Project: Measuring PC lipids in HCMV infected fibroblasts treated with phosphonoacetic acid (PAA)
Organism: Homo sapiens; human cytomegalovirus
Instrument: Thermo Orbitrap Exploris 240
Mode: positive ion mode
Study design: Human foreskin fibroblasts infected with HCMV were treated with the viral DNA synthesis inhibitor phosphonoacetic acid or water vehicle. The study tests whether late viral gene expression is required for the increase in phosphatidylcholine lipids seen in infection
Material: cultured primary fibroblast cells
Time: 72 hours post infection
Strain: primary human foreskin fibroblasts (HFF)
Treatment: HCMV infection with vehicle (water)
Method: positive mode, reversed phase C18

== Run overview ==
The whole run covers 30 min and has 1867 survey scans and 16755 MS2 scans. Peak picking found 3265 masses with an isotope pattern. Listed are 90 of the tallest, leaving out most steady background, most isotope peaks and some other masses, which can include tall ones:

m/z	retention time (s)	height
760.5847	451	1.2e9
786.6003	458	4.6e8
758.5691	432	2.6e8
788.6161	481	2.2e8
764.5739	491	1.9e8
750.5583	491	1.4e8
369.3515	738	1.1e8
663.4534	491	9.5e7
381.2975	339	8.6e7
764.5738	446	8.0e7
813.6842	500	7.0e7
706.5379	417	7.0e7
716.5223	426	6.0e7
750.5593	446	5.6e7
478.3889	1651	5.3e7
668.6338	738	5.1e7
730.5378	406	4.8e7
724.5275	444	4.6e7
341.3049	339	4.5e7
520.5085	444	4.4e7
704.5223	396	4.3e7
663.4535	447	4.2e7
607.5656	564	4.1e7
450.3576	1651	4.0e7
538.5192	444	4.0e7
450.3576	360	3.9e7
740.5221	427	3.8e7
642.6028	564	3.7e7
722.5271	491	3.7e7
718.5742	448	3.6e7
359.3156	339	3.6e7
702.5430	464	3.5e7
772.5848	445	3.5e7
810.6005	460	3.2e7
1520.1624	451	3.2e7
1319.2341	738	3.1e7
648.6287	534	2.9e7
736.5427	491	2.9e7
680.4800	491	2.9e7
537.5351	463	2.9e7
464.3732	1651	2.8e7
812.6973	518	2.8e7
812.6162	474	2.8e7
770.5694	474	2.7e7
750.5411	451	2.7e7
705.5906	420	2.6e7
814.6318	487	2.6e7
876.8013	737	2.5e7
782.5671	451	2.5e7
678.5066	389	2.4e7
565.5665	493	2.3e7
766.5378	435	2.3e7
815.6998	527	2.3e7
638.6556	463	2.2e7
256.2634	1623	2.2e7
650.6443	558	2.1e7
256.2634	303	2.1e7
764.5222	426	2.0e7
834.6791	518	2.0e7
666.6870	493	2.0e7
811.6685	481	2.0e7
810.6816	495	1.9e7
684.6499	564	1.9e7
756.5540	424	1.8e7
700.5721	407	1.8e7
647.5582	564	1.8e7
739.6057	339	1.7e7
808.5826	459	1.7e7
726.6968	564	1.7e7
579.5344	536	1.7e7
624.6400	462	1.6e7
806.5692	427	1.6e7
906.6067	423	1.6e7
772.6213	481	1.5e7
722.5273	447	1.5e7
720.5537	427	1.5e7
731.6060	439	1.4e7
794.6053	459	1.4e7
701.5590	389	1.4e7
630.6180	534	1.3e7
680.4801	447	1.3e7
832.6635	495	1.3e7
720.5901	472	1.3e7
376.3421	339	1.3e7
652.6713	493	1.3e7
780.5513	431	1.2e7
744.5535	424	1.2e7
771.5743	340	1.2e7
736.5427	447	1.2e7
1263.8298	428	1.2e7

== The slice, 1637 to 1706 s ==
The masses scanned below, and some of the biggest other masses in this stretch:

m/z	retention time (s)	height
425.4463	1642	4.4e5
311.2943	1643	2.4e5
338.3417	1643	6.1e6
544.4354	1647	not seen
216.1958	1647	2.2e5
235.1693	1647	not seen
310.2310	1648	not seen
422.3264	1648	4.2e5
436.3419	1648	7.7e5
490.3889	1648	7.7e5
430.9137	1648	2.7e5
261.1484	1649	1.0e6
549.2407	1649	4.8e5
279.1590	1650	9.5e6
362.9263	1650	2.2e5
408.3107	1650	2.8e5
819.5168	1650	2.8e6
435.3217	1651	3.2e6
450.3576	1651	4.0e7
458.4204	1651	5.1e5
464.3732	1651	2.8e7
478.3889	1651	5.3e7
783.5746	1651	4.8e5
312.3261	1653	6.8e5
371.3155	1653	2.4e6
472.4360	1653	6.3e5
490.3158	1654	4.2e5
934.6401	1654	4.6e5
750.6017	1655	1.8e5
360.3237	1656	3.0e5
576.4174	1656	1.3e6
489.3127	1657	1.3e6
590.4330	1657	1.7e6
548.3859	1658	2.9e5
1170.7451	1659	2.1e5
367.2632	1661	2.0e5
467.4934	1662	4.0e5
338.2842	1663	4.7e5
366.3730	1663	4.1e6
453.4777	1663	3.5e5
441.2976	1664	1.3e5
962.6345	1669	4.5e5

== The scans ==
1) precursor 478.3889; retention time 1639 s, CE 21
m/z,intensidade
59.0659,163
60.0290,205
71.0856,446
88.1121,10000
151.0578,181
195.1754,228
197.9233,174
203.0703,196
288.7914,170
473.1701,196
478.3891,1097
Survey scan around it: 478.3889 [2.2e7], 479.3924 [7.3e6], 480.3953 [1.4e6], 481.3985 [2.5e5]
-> Best ion formula, uncertain: C29H52NO4+. Estimated probability 0.74. Likely class: Steroids and steroid derivatives.
Fragment ions: 71.0856 C5H11+ | 88.1121 C5H14N+ | 478.3891 C29H52NO4+ (precursor)

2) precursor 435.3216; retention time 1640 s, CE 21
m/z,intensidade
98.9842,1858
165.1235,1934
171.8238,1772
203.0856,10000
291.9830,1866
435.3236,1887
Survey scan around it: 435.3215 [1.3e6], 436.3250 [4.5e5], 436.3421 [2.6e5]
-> Tentative formulas, best first: C25H43N2O4+, score 0.37.

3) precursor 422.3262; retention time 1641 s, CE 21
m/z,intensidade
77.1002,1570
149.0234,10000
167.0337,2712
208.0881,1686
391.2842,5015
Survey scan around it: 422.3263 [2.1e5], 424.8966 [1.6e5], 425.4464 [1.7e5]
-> Best ion formula, uncertain: C25H44NO4+. Estimated probability 0.71. Likely class: Benzene and substituted derivatives.
Fragment ions: 149.0234 C8H5O3+ | 167.0337 C8H7O4+ | 391.2842 C24H39O4+ loss of CH5N

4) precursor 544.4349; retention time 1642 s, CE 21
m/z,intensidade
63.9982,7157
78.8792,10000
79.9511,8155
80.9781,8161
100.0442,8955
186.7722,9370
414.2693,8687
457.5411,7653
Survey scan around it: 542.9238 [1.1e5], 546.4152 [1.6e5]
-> Best ion formula, uncertain: C34H58NO4+. This scan alone may not settle the call. Much of the strong signal is not assigned to this ion.

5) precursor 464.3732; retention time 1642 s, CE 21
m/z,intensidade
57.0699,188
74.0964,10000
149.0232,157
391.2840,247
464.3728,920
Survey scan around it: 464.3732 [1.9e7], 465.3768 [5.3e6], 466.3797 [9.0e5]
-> Best ion formula, uncertain: C28H50NO4+. Estimated probability 0.78.
Fragment ions: 74.0964 C4H12N+ | 464.3728 C28H50NO4+ (precursor)

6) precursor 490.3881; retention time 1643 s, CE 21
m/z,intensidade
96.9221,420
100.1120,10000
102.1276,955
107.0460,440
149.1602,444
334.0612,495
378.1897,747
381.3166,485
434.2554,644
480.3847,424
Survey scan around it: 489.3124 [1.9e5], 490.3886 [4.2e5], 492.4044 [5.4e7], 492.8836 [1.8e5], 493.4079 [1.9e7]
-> Best ion formula, uncertain: C30H52NO4+. This scan alone may not settle the call. Estimated probability 0.81.
Fragment ions: 100.1120 C6H14N+ | 102.1276 C6H16N+

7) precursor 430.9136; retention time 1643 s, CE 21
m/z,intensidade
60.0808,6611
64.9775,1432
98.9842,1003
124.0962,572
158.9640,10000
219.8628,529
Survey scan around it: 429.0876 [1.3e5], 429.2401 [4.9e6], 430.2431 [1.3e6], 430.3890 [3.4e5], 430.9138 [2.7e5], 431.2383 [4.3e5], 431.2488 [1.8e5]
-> Likely salt cluster ion. Estimated probability 0.80. The spectrum may be mixed.

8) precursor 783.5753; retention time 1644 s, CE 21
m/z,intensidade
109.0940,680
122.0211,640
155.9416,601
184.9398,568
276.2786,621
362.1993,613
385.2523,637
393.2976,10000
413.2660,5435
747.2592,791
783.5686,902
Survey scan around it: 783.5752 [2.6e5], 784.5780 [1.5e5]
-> Likely formula C46H80O8 ([M+Na]+, ion C46H80NaO8+). This scan alone may not settle the call. Estimated probability 0.78.
Fragment ions: 385.2523 C28H33O+ | 393.2976 C22H42NaO4+ | 413.2660 C24H38NaO4+ | 783.5686 C46H80NaO8+ (precursor)

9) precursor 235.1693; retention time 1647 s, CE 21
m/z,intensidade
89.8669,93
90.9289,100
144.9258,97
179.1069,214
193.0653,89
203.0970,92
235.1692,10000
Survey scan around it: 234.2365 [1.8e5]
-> Best ion formula, uncertain: C15H23O2+.

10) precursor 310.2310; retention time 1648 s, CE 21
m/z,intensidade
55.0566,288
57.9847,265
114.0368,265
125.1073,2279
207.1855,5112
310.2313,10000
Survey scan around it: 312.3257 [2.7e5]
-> Best ion formula, uncertain: C17H32N3S+. Estimated probability 0.69.
Fragment ions: 114.0368 C5H8NS+ | 125.1073 C7H13N2+ | 207.1855 C13H23N2+ | 310.2313 C17H32N3S+ (precursor)
Candidates for C17H31N3S [M+H]+, with the chance of each: 0.28 N,N'-dicyclohexylthiomorpholine-4-carboximidamide, C1CCC(N=C(NC2CCCCC2)N2CCSCC2)CC1 | 0.72 none of these

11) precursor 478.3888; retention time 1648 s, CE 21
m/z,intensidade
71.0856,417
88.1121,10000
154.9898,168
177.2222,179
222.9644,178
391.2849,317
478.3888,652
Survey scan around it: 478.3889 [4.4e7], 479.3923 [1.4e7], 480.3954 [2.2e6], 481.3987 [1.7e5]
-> Best ion formula, uncertain: C29H52NO4+. Estimated probability 0.78.
Fragment ions: 71.0856 C5H11+ | 88.1121 C5H14N+ | 478.3888 C29H52NO4+ (precursor)

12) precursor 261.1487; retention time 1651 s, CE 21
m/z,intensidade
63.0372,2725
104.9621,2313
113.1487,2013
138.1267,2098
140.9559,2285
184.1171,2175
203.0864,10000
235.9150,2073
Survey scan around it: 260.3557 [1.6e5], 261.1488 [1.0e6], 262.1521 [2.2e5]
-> Composition C16H21O3+; not identified further. Another ion of the same compound would help confirm this. Much of the strong signal is not assigned to this ion.

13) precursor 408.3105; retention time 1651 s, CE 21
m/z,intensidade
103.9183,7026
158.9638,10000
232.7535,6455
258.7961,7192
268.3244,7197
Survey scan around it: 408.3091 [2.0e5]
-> Best ion formula, uncertain: C24H42NO4+. Much of the strong signal is not assigned to this ion.

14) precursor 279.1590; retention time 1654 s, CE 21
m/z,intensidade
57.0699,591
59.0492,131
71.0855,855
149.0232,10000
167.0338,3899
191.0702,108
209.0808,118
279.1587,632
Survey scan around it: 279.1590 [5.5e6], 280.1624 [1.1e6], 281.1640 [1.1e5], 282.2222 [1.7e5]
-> [M+H]+ of C16H22O4; best candidate, uncertain: MEHP, CCCCC(CC)COC(=O)c1ccccc1C(=O)O. Estimated probability 0.67. Likely class: Benzene and substituted derivatives.
Fragment ions: 57.0699 C4H9+ | 71.0855 C5H11+ | 149.0232 C8H5O3+ | 167.0338 C8H7O4+ | 279.1587 C16H23O4+ (precursor)
Candidates for C16H22O4 [M+H]+, with the chance of each: 0.67 MEHP, CCCCC(CC)COC(=O)c1ccccc1C(=O)O | 0.04 Octyl hydrogen phthalate, CCCCCCCCOC(=O)c1ccccc1C(=O)O | 0.29 none of these

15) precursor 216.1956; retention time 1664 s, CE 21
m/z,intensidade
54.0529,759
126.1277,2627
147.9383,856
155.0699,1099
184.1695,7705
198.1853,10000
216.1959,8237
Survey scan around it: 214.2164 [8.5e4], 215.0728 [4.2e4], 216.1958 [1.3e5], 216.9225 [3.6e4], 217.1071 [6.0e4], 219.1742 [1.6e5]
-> Likely formula C12H25NO2 ([M+H]+, ion C12H26NO2+). Estimated probability 0.90.
Fragment ions: 126.1277 C8H16N+ loss of C4H10O2 | 184.1695 C11H22NO+ loss of CH4O | 198.1853 C12H24NO+ loss of H2O | 216.1959 C12H26NO2+ (precursor)

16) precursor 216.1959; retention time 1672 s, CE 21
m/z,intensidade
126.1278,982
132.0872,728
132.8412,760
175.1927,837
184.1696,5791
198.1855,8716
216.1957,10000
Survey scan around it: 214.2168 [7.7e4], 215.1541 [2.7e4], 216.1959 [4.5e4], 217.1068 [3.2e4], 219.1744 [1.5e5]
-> Likely formula C12H25NO2 ([M+H]+, ion C12H26NO2+). Estimated probability 0.90.
Fragment ions: 126.1278 C8H16N+ loss of C4H10O2 | 184.1696 C11H22NO+ loss of CH4O | 198.1855 C12H24NO+ loss of H2O | 216.1957 C12H26NO2+ (precursor)

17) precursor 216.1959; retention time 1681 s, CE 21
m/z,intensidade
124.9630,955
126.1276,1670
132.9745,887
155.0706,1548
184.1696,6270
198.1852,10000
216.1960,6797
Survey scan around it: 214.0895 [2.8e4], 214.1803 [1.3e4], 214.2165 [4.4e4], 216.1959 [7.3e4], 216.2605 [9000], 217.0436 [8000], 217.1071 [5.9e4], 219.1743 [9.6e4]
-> Likely formula C12H25NO2 ([M+H]+, ion C12H26NO2+). Estimated probability 0.89.
Fragment ions: 126.1276 C8H16N+ loss of C4H10O2 | 184.1696 C11H22NO+ loss of CH4O | 198.1852 C12H24NO+ loss of H2O | 216.1960 C12H26NO2+ (precursor)

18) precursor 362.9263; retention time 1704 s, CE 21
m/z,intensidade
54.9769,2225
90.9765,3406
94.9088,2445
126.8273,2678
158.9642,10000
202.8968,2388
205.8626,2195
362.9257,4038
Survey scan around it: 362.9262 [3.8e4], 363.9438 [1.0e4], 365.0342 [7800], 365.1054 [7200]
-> Likely salt cluster ion. Estimated probability 0.80.

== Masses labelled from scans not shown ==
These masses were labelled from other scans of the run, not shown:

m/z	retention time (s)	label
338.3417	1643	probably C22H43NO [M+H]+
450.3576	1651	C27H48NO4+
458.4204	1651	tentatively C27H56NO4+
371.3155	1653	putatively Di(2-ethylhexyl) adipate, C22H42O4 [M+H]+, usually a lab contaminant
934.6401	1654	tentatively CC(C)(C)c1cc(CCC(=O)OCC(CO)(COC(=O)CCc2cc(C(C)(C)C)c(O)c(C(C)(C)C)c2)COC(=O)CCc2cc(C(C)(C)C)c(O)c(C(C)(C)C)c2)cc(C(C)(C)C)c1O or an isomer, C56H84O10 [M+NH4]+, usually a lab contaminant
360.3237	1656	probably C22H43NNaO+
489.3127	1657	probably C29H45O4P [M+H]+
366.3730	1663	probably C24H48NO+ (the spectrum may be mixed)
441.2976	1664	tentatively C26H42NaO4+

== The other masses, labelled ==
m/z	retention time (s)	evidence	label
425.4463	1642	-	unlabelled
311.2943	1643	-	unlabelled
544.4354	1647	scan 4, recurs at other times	tentatively C34H58NO4+ (the spectrum may be mixed) (not in the survey scan, so doubtful) (perhaps background, or a peak's tail)
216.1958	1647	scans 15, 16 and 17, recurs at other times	probably C12H25NO2 [M+H]+ (perhaps background, or a peak's tail)
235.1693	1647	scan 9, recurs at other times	tentatively C15H23O2+ (not in the survey scan, so doubtful) (perhaps background, or a peak's tail)
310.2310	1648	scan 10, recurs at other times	tentatively C17H32N3S+ (not in the survey scan, so doubtful) (perhaps background, or a peak's tail)
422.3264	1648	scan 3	tentatively C25H44NO4+
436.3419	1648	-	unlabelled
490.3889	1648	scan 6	tentatively C30H52NO4+
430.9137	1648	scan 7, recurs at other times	probably a salt cluster ion (perhaps background, or a peak's tail)
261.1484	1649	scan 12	probably C16H21O3+ (the spectrum may be mixed)
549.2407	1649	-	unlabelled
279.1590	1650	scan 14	tentatively MEHP, C16H22O4 [M+H]+, usually a lab contaminant
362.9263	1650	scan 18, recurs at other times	probably a salt cluster ion (perhaps background, or a peak's tail)
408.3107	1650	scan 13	tentatively C24H42NO4+ (the spectrum may be mixed)
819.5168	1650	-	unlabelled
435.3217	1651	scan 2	unlabelled
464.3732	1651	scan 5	tentatively C28H50NO4+
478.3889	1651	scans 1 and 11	tentatively C29H52NO4+
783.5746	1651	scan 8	probably C46H80O8 [M+Na]+
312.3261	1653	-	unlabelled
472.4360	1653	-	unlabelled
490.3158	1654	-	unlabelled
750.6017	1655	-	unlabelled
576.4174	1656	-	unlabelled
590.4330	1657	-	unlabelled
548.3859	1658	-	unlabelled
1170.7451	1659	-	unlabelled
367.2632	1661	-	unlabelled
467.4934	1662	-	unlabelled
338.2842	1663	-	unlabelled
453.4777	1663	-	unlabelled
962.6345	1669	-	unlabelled